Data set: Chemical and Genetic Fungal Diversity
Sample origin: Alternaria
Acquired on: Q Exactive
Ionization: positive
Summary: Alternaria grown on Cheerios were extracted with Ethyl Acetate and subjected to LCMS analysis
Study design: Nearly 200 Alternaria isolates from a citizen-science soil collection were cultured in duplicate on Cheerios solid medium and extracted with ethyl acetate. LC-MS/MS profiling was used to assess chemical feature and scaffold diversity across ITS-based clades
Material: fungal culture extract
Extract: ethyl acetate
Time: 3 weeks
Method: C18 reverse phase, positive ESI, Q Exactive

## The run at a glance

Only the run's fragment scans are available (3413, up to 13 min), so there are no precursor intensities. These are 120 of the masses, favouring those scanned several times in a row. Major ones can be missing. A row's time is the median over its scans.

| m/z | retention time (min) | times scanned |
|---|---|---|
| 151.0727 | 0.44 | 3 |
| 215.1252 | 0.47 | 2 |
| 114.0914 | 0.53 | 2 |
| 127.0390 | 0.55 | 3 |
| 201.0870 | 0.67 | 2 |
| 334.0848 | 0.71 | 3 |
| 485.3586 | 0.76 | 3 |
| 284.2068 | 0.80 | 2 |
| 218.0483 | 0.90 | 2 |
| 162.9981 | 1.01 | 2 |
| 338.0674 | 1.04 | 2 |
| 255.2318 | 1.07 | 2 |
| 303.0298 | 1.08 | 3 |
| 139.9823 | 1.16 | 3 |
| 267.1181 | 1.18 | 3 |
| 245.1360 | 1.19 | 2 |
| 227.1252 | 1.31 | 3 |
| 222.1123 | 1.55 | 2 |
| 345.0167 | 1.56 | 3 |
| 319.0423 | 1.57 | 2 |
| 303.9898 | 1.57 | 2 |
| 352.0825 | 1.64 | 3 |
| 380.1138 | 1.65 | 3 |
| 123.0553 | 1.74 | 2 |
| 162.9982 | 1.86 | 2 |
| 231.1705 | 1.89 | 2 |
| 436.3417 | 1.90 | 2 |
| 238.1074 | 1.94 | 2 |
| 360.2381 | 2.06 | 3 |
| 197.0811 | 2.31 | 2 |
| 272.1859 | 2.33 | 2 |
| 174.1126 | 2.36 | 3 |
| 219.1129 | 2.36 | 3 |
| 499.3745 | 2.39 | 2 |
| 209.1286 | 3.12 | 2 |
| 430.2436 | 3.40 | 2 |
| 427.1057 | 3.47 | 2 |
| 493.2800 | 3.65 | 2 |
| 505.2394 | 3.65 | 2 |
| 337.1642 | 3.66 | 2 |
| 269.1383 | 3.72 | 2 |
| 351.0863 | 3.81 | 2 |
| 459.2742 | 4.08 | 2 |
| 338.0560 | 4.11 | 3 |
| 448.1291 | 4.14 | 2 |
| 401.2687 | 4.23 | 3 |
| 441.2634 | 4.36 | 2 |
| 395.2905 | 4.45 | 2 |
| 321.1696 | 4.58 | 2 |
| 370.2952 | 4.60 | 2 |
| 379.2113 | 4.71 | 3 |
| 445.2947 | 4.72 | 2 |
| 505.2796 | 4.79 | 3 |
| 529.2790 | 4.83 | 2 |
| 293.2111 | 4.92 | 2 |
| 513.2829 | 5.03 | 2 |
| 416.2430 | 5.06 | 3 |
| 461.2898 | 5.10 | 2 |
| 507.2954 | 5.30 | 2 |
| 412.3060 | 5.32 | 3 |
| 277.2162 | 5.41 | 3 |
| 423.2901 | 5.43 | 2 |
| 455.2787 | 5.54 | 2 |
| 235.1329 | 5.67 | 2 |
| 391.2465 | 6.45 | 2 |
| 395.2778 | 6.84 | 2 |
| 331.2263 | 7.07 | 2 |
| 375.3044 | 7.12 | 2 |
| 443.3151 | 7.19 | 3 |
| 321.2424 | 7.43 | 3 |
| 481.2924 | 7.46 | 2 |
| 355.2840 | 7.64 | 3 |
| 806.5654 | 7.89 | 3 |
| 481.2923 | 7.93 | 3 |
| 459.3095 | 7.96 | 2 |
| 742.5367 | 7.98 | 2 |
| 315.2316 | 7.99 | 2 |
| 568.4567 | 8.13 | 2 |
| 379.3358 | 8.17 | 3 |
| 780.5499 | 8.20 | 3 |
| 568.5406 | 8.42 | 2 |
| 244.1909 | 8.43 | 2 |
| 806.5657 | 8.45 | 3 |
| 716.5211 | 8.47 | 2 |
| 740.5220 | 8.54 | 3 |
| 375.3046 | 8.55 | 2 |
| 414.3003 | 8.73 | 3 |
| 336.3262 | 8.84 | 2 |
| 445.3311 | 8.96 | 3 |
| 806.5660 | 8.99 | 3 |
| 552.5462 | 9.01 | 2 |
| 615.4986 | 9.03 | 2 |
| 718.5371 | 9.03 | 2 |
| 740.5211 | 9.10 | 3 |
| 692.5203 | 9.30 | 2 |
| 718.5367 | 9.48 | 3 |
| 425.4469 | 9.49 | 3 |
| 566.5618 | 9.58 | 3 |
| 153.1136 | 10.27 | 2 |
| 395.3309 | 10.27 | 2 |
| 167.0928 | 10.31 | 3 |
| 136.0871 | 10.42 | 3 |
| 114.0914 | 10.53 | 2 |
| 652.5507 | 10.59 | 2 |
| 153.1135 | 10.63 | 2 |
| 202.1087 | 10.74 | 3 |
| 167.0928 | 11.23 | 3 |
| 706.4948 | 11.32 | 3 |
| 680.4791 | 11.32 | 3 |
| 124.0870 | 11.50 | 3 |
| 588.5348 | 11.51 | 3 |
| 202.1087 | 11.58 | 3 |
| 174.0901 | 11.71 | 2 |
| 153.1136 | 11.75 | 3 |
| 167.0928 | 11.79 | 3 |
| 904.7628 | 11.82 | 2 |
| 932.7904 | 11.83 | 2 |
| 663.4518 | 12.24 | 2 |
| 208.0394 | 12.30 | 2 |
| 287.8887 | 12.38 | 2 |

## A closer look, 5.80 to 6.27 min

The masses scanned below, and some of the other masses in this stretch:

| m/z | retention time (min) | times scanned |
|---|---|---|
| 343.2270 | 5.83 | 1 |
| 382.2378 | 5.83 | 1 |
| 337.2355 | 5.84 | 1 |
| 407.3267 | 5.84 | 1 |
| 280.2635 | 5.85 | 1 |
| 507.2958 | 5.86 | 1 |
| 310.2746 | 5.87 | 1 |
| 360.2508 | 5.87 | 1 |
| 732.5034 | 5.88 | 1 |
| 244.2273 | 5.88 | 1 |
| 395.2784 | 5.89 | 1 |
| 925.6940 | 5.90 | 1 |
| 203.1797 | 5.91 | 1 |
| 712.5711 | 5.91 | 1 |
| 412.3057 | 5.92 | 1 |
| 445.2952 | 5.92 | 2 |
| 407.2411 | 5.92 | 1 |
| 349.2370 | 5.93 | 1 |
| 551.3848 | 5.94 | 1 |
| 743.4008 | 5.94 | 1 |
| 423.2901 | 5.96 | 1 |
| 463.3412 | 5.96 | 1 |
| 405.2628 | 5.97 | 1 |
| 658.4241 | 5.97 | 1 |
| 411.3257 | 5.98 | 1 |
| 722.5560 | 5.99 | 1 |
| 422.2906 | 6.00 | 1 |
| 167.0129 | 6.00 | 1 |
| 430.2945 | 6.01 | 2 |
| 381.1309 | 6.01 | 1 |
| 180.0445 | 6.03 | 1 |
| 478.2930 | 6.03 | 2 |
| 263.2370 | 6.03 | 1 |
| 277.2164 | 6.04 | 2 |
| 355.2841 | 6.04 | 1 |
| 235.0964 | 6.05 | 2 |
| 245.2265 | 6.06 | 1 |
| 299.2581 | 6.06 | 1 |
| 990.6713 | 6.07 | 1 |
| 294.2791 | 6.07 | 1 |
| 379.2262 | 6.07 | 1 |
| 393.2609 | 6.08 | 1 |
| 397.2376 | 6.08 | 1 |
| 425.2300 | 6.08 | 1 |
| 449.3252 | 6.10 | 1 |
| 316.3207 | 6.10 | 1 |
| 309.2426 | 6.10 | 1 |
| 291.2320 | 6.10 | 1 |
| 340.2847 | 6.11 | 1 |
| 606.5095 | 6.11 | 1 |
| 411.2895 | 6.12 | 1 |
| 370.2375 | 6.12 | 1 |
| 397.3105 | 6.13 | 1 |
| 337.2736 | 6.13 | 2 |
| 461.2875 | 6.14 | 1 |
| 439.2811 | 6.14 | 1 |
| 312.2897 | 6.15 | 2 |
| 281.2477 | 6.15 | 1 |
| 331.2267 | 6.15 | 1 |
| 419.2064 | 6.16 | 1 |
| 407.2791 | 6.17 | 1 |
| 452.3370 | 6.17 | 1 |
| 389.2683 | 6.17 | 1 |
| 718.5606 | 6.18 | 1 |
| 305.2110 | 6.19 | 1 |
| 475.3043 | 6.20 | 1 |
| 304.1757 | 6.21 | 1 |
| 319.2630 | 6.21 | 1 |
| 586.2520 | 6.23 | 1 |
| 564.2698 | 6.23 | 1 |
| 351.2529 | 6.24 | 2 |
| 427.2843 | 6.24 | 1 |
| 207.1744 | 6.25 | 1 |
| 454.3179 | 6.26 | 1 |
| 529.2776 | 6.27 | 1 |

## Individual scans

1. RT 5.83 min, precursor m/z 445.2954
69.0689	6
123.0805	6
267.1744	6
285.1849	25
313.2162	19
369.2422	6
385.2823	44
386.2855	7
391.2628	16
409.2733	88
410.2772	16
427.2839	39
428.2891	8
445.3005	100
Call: Precursor loses H2O to 427.2839, 2 H2O to 409.2733, 3 H2O to 391.2628. Low-mass fragments fit 123.0805 C8H11O+.

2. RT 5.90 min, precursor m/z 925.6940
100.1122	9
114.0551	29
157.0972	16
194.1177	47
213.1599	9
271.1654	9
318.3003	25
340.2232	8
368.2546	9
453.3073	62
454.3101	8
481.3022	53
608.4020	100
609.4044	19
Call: Low-mass fragments fit 157.0972 C7H13N2O2+, 114.0551 C5H8NO2+, 100.1122 C6H14N+.

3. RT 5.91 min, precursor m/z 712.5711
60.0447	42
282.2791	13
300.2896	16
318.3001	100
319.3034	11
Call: Tentative formulas, best first: C41H78NO8+ 0.63. The first would be C41H77NO8 as [M+H]+. Under C41H78NO8+: assigned ions: 318.3001 C18H40NO3+, 300.2896 C18H38NO2+, 282.2791 C18H36NO+, 60.0447 C2H6NO+.

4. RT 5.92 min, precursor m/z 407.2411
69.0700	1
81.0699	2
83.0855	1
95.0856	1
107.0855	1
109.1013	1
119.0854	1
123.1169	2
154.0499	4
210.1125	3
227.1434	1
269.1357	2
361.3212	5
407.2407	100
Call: C23H35O6+; most likely C23H34O6 as [M+H]+. No structure assigned. A better scan would help confirm this. (p = 0.80).
Peaks: 69.0700 = C5H9+; 81.0699 = C6H9+; 83.0855 = C6H11+; 95.0856 = C7H11+; 107.0855 = C8H11+; 109.1013 = C8H13+; 119.0854 = C9H11+; 227.1434 = C16H19O+; 407.2407 = C23H35O6+ (precursor)

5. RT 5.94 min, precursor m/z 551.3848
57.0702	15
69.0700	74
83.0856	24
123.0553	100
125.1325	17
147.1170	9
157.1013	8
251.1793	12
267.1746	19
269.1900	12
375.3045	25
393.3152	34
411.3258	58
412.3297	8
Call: Tentative formulas, best first: C34H51N2O4+ 0.62. Under C34H51N2O4+: fragment formulas: 411.3258 C28H43O2+, 393.3152 C28H41O+, 375.3045 C28H39+, 269.1900 C19H25O+, 267.1746 C19H23O+, 251.1793 C19H23+, 157.1013 C12H13+, 147.1170 C11H15+, 125.1325 C9H17+, 123.0553 C6H7N2O+, 83.0856 C6H11+, 69.0700 C5H9+, 57.0702 C4H9+.

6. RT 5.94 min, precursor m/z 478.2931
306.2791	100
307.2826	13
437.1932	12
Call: Tentatively GP-NAE 18:2, CCCCCC=CCC=CCCCCCCCC(=O)NCCOP(=O)(O)OCC(O)CO or a related isomer (C23H44NO7P, [M+H]+). (p = 0.68).
Peaks: 306.2791 = C20H36NO+

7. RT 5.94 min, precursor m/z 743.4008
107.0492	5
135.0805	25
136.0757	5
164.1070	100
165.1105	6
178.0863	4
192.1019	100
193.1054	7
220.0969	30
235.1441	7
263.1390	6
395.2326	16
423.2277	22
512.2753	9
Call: Best ion formula, uncertain: C42H55N4O8+. (p = 0.78).
Peaks: 107.0492 = C7H7O+; 135.0805 = C9H11O+; 136.0757 = C8H10NO+; 164.1070 = C10H14NO+; 178.0863 = C10H12NO2+; 192.1019 = C11H14NO2+; 220.0969 = C12H14NO3+; 235.1441 = C13H19N2O2+; 263.1390 = C14H19N2O3+; 395.2326 = C24H31N2O3+; 423.2277 = C25H31N2O4+; 512.2753 = C28H38N3O6+

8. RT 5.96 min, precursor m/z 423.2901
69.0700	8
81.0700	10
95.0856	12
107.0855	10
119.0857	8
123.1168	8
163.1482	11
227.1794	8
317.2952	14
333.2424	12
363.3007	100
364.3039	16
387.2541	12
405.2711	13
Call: Best ion formula, uncertain: C28H39O3+. A better scan would help confirm this. Some main peaks are unassigned, so the spectrum may be mixed.

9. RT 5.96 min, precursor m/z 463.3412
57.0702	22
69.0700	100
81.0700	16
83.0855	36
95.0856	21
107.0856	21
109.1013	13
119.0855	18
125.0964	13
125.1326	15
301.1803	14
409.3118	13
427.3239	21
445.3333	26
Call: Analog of Ergosterol peroxide (CC(C)C(C)C=CC(C)C1CCC2C1(C)CCC1C23C=CC2(CC(O)CCC12C)OO3); mass difference +34.0055, +H2O2. (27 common, 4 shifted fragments) Likely C28H46O5, observed as [M+H]+. The formula is firmer than the structure.
Peaks: 57.0702 = C4H9+; 69.0700 = C5H9+; 81.0700 = C6H9+; 83.0855 = C6H11+; 95.0856 = C7H11+; 107.0856 = C8H11+; 109.1013 = C8H13+; 119.0855 = C9H11+

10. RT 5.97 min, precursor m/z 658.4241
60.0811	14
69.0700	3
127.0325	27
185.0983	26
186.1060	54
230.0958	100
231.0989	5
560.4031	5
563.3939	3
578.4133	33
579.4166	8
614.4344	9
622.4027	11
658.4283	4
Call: Precursor loses 2 H2O to 622.4027. Low-mass fragments fit 60.0811 C3H10N+.

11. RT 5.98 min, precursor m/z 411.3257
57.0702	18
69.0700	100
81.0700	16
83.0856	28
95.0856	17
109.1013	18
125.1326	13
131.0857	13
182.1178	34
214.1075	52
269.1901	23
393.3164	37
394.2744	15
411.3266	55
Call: The ion is C28H43O2+. A better scan would help confirm this. (p = 0.93).
Peaks: 57.0702 = C4H9+; 69.0700 = C5H9+; 81.0700 = C6H9+; 83.0856 = C6H11+; 95.0856 = C7H11+; 109.1013 = C8H13+; 125.1326 = C9H17+; 131.0857 = C10H11+; 269.1901 = C19H25O+; 393.3164 = C28H41O+ (loss of H2O); 411.3266 = C28H43O2+ (precursor)

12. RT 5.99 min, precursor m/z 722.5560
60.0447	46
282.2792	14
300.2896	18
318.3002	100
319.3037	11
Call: Tentatively the lipid HexCer 36:3;O3 (C42H77NO9, [M+H-H2O]+). (p = 0.51).
Peaks: 60.0447 = C2H6NO+; 282.2792 = C18H36NO+; 300.2896 = C18H38NO2+; 318.3002 = C18H40NO3+

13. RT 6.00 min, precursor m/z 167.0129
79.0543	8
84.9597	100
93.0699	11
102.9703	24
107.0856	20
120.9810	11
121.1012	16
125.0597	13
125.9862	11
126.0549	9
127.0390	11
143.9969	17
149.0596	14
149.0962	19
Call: Best ion formula, uncertain: C11H3O2+. Possibly formed in the source. Some main peaks are unassigned, so the spectrum may be mixed.

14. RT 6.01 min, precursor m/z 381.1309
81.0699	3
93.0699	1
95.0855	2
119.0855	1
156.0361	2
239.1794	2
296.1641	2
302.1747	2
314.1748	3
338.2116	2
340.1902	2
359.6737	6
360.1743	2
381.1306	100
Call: Best ion formula, uncertain: C20H22NaO6+. A better scan would help confirm this.

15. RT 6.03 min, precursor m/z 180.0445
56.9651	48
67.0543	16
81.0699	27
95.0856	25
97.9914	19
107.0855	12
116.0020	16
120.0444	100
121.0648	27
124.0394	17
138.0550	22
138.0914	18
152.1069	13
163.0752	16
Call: Probably not a sample metabolite as such: calcium adduct ion, CaC6H10N3O+. A better scan would help confirm this. (p = 0.92)

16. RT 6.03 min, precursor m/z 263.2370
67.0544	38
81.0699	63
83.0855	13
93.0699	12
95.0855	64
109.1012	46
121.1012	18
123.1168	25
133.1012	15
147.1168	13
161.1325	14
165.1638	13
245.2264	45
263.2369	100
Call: The ion is C18H31O+. (p = 1.00).
Peaks: 67.0544 = C5H7+; 81.0699 = C6H9+; 83.0855 = C6H11+; 93.0699 = C7H9+; 95.0855 = C7H11+; 109.1012 = C8H13+; 147.1168 = C11H15+; 161.1325 = C12H17+; 165.1638 = C12H21+ (loss of C6H10O); 245.2264 = C18H29+ (loss of H2O); 263.2369 = C18H31O+ (precursor)

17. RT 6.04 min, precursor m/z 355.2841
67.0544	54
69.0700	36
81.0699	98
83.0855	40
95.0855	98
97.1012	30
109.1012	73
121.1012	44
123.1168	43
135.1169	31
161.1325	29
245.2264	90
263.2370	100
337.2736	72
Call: The ion is C21H39O4+. (p = 1.00).
Peaks: 67.0544 = C5H7+; 69.0700 = C5H9+; 81.0699 = C6H9+; 83.0855 = C6H11+; 95.0855 = C7H11+; 97.1012 = C7H13+; 109.1012 = C8H13+; 135.1169 = C10H15+; 161.1325 = C12H17+; 245.2264 = C18H29+; 263.2370 = C18H31O+ (loss of C3H8O3); 337.2736 = C21H37O3+ (loss of H2O)

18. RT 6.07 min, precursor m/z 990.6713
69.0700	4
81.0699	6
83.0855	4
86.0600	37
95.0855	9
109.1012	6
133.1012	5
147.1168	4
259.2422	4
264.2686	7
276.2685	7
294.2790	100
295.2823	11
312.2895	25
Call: Low-mass fragments fit 109.1012 C8H13+, 95.0855 C7H11+, 86.0600 C4H8NO+, 81.0699 C6H9+.

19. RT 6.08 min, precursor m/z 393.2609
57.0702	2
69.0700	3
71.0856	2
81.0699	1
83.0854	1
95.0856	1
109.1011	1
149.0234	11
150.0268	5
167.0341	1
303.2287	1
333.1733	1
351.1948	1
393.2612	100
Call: Best ion formula, uncertain: C21H38NaO5+. A better scan would help confirm this.

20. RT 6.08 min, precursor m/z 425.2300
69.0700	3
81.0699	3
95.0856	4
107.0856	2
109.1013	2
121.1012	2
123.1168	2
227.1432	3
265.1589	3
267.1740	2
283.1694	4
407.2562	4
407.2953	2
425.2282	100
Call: C24H34NaO5+; most likely C24H34O5 as [M+Na]+. No structure assigned. A better scan would help confirm this. (p = 0.74).
Chance of each structure for C24H34O5 [M+Na]+: Gamabufotalin, CC12CCC(O)CC1CCC1C2C(O)CC2(C)C(c3ccc(=O)oc3)CCC12O, p=0.14; Telocinobufagin, CC12CCC(O)CC1(O)CCC1C2CCC2(C)C(c3ccc(=O)oc3)CCC12O, p=0.07; not listed, p=0.79
Peaks: 69.0700 = C5H9+; 81.0699 = C6H9+; 95.0856 = C7H11+; 107.0856 = C8H11+; 109.1013 = C8H13+; 227.1432 = C16H19O+; 265.1589 = C19H21O+; 267.1740 = C19H23O+; 283.1694 = C19H23O2+; 425.2282 = C24H34NaO5+ (precursor)

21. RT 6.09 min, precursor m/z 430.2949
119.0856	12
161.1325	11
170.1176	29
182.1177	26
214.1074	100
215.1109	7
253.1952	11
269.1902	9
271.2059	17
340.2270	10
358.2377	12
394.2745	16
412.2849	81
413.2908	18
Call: C26H39NO4, [M+H]+, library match (level 2). SMILES CCC(C)c1c(O)c(C(=O)C2C3C(C)CC(C)CC3C=CC2C2(C)OC2C)c(O)n1C No standard was run, so an isomer is possible.
Peaks: 119.0856 = C9H11+; 161.1325 = C12H17+; 170.1176 = C9H16NO2+; 182.1177 = C10H16NO2+; 214.1074 = C10H16NO4+; 340.2270 = C22H30NO2+ (loss of C4H10O2); 358.2377 = C22H32NO3+ (loss of C4H8O); 394.2745 = C26H36NO2+ (loss of 2 H2O); 412.2849 = C26H38NO3+ (loss of H2O)

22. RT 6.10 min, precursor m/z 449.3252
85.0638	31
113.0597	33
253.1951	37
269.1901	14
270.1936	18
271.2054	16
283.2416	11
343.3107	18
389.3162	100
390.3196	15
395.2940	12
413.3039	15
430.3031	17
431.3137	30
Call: Precursor loses H2O to 431.3137, 2 H2O to 413.3039, 3 H2O to 395.2940. Low-mass fragments fit 113.0597 C6H9O2+.

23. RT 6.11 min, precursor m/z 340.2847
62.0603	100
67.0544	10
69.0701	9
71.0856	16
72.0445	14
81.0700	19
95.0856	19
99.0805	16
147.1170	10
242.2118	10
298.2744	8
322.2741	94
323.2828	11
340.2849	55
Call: C20H38NO3+; most likely C20H37NO3 as [M+H]+. No structure assigned. (p = 0.93).
Peaks: 62.0603 = C2H8NO+; 67.0544 = C5H7+; 69.0701 = C5H9+; 71.0856 = C5H11+; 72.0445 = C3H6NO+; 81.0700 = C6H9+; 95.0856 = C7H11+; 99.0805 = C6H11O+; 147.1170 = C11H15+; 242.2118 = C14H28NO2+ (loss of C6H10O); 298.2744 = C18H36NO2+ (loss of C2H2O); 322.2741 = C20H36NO2+ (loss of H2O); 340.2849 = C20H38NO3+ (precursor)

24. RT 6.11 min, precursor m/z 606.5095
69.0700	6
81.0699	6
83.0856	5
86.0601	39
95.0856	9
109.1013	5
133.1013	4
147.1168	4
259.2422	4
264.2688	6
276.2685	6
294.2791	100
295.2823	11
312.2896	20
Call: Best ion formula, uncertain: C37H68NO5+. The call may need more than this one scan. (p = 0.51).
Peaks: 69.0700 = C5H9+; 81.0699 = C6H9+; 83.0856 = C6H11+; 95.0856 = C7H11+; 109.1013 = C8H13+; 259.2422 = C19H31+; 264.2688 = C18H34N+; 276.2685 = C19H34N+; 294.2791 = C19H36NO+; 312.2896 = C19H38NO2+

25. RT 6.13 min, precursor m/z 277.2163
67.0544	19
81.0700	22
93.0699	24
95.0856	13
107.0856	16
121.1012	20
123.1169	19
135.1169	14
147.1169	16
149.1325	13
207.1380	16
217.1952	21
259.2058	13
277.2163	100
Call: The ion is C18H29O2+. (p = 1.00). Likely class: Fatty Acyls.
Peaks: 67.0544 = C5H7+; 81.0700 = C6H9+; 93.0699 = C7H9+; 95.0856 = C7H11+; 107.0856 = C8H11+; 135.1169 = C10H15+; 147.1169 = C11H15+; 149.1325 = C11H17+; 207.1380 = C13H19O2+ (loss of C5H10); 217.1952 = C16H25+ (loss of C2H4O2); 259.2058 = C18H27O+ (loss of H2O); 277.2163 = C18H29O2+ (precursor)

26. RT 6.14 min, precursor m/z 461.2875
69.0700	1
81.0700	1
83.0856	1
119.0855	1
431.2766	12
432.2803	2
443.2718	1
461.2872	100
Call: Best ion formula, uncertain: C25H42NaO6+. A better scan would help confirm this. (p = 0.80).
Peaks: 69.0700 = C5H9+; 81.0700 = C6H9+; 83.0856 = C6H11+; 119.0855 = C9H11+; 431.2766 = C24H40NaO5+ (loss of CH2O); 461.2872 = C25H42NaO6+ (precursor)

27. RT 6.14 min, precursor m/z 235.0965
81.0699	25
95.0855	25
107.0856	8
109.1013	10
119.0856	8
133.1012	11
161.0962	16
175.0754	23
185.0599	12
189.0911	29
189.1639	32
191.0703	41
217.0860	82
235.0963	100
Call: C13H15O4+; most likely C13H14O4 as [M+H]+. No structure assigned. (p = 0.81).
Peaks: 81.0699 = C6H9+; 95.0855 = C7H11+; 107.0856 = C8H11+; 119.0856 = C9H11+; 161.0962 = C11H13O+ (loss of C2H2O3); 175.0754 = C11H11O2+ (loss of C2H4O2); 185.0599 = C12H9O2+; 189.0911 = C12H13O2+ (loss of CH2O2); 191.0703 = C11H11O3+ (loss of C2H4O); 217.0860 = C13H13O3+ (loss of H2O); 235.0963 = C13H15O4+ (precursor)

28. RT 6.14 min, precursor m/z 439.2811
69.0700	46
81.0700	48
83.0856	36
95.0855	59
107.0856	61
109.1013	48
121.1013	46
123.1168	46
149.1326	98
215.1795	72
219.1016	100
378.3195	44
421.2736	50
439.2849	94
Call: Tentative formulas, best first: C21H44O7P+ 0.62; C23H39N2O6+ 0.27; C26H40NaO4+ 0.08. The first would be C21H43O7P as [M+H]+. Under C21H44O7P+: fragments: 219.1016 C13H15O3+, 215.1795 C16H23+, 149.1326 C11H17+, 109.1013 C8H13+, 107.0856 C8H11+, 95.0855 C7H11+, 83.0856 C6H11+, 81.0700 C6H9+, 69.0700 C5H9+.

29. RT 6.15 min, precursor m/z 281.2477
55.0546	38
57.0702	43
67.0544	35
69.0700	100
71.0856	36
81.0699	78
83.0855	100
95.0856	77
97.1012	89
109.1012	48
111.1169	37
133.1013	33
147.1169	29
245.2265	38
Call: The ion is C18H33O2+. (p = 1.00).
Peaks: 55.0546 = C4H7+; 57.0702 = C4H9+; 67.0544 = C5H7+; 69.0700 = C5H9+; 71.0856 = C5H11+; 81.0699 = C6H9+; 83.0855 = C6H11+; 95.0856 = C7H11+; 97.1012 = C7H13+; 109.1012 = C8H13+; 111.1169 = C8H15+; 147.1169 = C11H15+; 245.2265 = C18H29+ (loss of 2 H2O)

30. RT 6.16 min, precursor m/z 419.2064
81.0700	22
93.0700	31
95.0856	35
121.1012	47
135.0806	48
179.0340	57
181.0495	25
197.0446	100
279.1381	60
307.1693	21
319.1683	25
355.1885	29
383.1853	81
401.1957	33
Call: C23H31O7+; most likely C23H30O7 as [M+H]+. No structure assigned. (p = 0.77).
Peaks: 81.0700 = C6H9+; 93.0700 = C7H9+; 95.0856 = C7H11+; 135.0806 = C9H11O+; 179.0340 = C9H7O4+; 181.0495 = C9H9O4+; 197.0446 = C9H9O5+; 307.1693 = C21H23O2+; 383.1853 = C23H27O5+ (loss of 2 H2O); 401.1957 = C23H29O6+ (loss of H2O)

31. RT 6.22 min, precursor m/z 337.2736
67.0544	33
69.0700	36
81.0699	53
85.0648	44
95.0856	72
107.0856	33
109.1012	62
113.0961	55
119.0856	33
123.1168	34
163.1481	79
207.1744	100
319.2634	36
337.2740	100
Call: The ion is C21H37O3+. (p = 0.99).
Chance of each structure: CC1(C)CCCC2(C)C1CCC1(OC3CCCCCC3O1)C2CO as [M+H]+, p=0.07; CCC1OC(=O)C(C)C(O)C(C)CC(C)CC(C)C(O)C(C)=CC1C as [M+H-H2O]+, p=0.03; not listed, p=0.90
Peaks: 67.0544 = C5H7+; 69.0700 = C5H9+; 81.0699 = C6H9+; 85.0648 = C5H9O+; 95.0856 = C7H11+; 107.0856 = C8H11+; 109.1012 = C8H13+; 113.0961 = C7H13O+; 119.0856 = C9H11+; 163.1481 = C12H19+; 207.1744 = C14H23O+; 319.2634 = C21H35O2+ (loss of H2O); 337.2740 = C21H37O3+ (precursor)

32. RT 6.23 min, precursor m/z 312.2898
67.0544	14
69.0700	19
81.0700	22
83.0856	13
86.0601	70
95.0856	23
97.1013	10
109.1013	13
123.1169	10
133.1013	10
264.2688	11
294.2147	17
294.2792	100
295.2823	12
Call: The ion is C19H38NO2+. (p = 1.00).
Peaks: 67.0544 = C5H7+; 69.0700 = C5H9+; 81.0700 = C6H9+; 83.0856 = C6H11+; 86.0601 = C4H8NO+; 95.0856 = C7H11+; 97.1013 = C7H13+; 109.1013 = C8H13+; 264.2688 = C18H34N+ (loss of CH4O2); 294.2792 = C19H36NO+ (loss of H2O)

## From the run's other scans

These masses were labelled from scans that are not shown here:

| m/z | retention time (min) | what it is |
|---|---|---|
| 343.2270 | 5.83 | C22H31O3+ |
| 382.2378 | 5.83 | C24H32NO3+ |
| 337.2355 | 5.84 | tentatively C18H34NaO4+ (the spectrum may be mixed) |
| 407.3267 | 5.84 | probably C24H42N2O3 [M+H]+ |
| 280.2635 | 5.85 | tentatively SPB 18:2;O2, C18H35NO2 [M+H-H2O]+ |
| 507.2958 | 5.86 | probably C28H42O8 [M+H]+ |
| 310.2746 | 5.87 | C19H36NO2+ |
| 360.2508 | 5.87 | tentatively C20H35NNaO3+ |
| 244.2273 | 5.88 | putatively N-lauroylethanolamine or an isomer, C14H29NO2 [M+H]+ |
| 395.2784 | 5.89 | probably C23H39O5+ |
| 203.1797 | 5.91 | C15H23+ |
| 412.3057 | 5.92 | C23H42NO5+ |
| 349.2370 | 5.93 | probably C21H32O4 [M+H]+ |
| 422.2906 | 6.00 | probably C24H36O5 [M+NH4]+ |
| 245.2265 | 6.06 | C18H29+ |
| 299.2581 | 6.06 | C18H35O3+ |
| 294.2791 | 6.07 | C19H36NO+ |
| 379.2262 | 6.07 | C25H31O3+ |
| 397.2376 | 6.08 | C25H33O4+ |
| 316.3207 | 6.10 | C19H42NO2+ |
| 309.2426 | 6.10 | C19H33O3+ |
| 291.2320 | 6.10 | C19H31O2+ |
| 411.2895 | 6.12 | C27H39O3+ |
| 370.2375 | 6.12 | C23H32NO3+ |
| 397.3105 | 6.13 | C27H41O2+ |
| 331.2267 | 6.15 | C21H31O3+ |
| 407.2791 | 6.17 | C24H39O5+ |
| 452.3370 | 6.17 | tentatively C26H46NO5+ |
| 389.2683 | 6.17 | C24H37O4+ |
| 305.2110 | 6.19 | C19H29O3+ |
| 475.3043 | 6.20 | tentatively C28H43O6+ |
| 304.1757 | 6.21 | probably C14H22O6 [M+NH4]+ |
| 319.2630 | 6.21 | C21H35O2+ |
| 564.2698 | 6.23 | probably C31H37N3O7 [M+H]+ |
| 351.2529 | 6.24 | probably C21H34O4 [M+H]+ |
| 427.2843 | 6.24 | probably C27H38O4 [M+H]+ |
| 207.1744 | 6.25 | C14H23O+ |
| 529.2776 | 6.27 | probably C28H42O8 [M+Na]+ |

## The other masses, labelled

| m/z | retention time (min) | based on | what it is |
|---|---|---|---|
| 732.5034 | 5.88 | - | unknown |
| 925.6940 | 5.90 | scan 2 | unknown |
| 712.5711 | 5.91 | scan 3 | unknown |
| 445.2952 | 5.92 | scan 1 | unknown |
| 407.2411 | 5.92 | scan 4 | probably C23H34O6 [M+H]+ |
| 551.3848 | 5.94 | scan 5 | unknown |
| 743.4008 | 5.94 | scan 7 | tentatively C42H55N4O8+ |
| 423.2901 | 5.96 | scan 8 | tentatively C28H39O3+ (the spectrum may be mixed) |
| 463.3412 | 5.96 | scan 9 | probably C28H46O5 [M+H]+ |
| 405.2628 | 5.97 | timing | probably [M+H]+ of the molecule that gives 422.2906 (C24H36O5) |
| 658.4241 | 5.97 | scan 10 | unknown |
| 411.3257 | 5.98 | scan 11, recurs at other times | probably C28H43O2+ (perhaps background, or a peak's tail) |
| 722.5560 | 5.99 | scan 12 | tentatively HexCer 36:3;O3, C42H77NO9 [M+H-H2O]+ |
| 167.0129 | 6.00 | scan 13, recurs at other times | tentatively C11H3O2+ (the spectrum may be mixed) (perhaps background, or a peak's tail) |
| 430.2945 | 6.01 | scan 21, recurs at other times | putatively CCC(C)c1c(O)c(C(=O)C2C3C(C)CC(C)CC3C=CC2C2(C)OC2C)c(O)n1C, C26H39NO4 [M+H]+ (perhaps background, or a peak's tail) |
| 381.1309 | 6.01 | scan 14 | tentatively C20H22NaO6+ |
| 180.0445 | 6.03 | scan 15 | probably a calcium adduct ion |
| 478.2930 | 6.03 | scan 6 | tentatively GP-NAE 18:2 or an isomer, C23H44NO7P [M+H]+ |
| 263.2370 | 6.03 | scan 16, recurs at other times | C18H31O+ (perhaps background, or a peak's tail) |
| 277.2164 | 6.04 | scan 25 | C18H29O2+ |
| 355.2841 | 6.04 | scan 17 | C21H39O4+ |
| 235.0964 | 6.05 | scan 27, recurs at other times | probably C13H14O4 [M+H]+ (perhaps background, or a peak's tail) |
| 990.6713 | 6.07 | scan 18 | unknown |
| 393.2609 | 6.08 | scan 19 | tentatively C21H38NaO5+ |
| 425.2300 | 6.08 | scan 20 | probably C24H34O5 [M+Na]+ |
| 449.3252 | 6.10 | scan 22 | unknown |
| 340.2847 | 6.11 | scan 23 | probably C20H37NO3 [M+H]+ |
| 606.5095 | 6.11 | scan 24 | tentatively C37H68NO5+ |
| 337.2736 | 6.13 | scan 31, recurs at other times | C21H37O3+ (perhaps background, or a peak's tail) |
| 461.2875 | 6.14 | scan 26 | tentatively C25H42NaO6+ |
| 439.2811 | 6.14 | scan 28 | unknown |
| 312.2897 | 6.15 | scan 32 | C19H38NO2+ |
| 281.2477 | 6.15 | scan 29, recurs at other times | C18H33O2+ (perhaps background, or a peak's tail) |
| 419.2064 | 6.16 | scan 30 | probably C23H30O7 [M+H]+ |
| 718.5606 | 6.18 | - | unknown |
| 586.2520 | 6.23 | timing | probably [M+Na]+ of the molecule that gives 564.2698 (C31H37N3O7) |
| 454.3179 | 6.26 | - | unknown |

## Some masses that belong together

- At 6.00 min, 2 masses probably come from one molecule, C24H36O5: 422.2906 [M+NH4]+ and 405.2628 [M+H]+.
- At 6.23 min, 2 masses probably come from one molecule, C31H37N3O7: 564.2698 [M+H]+ and 586.2520 [M+Na]+.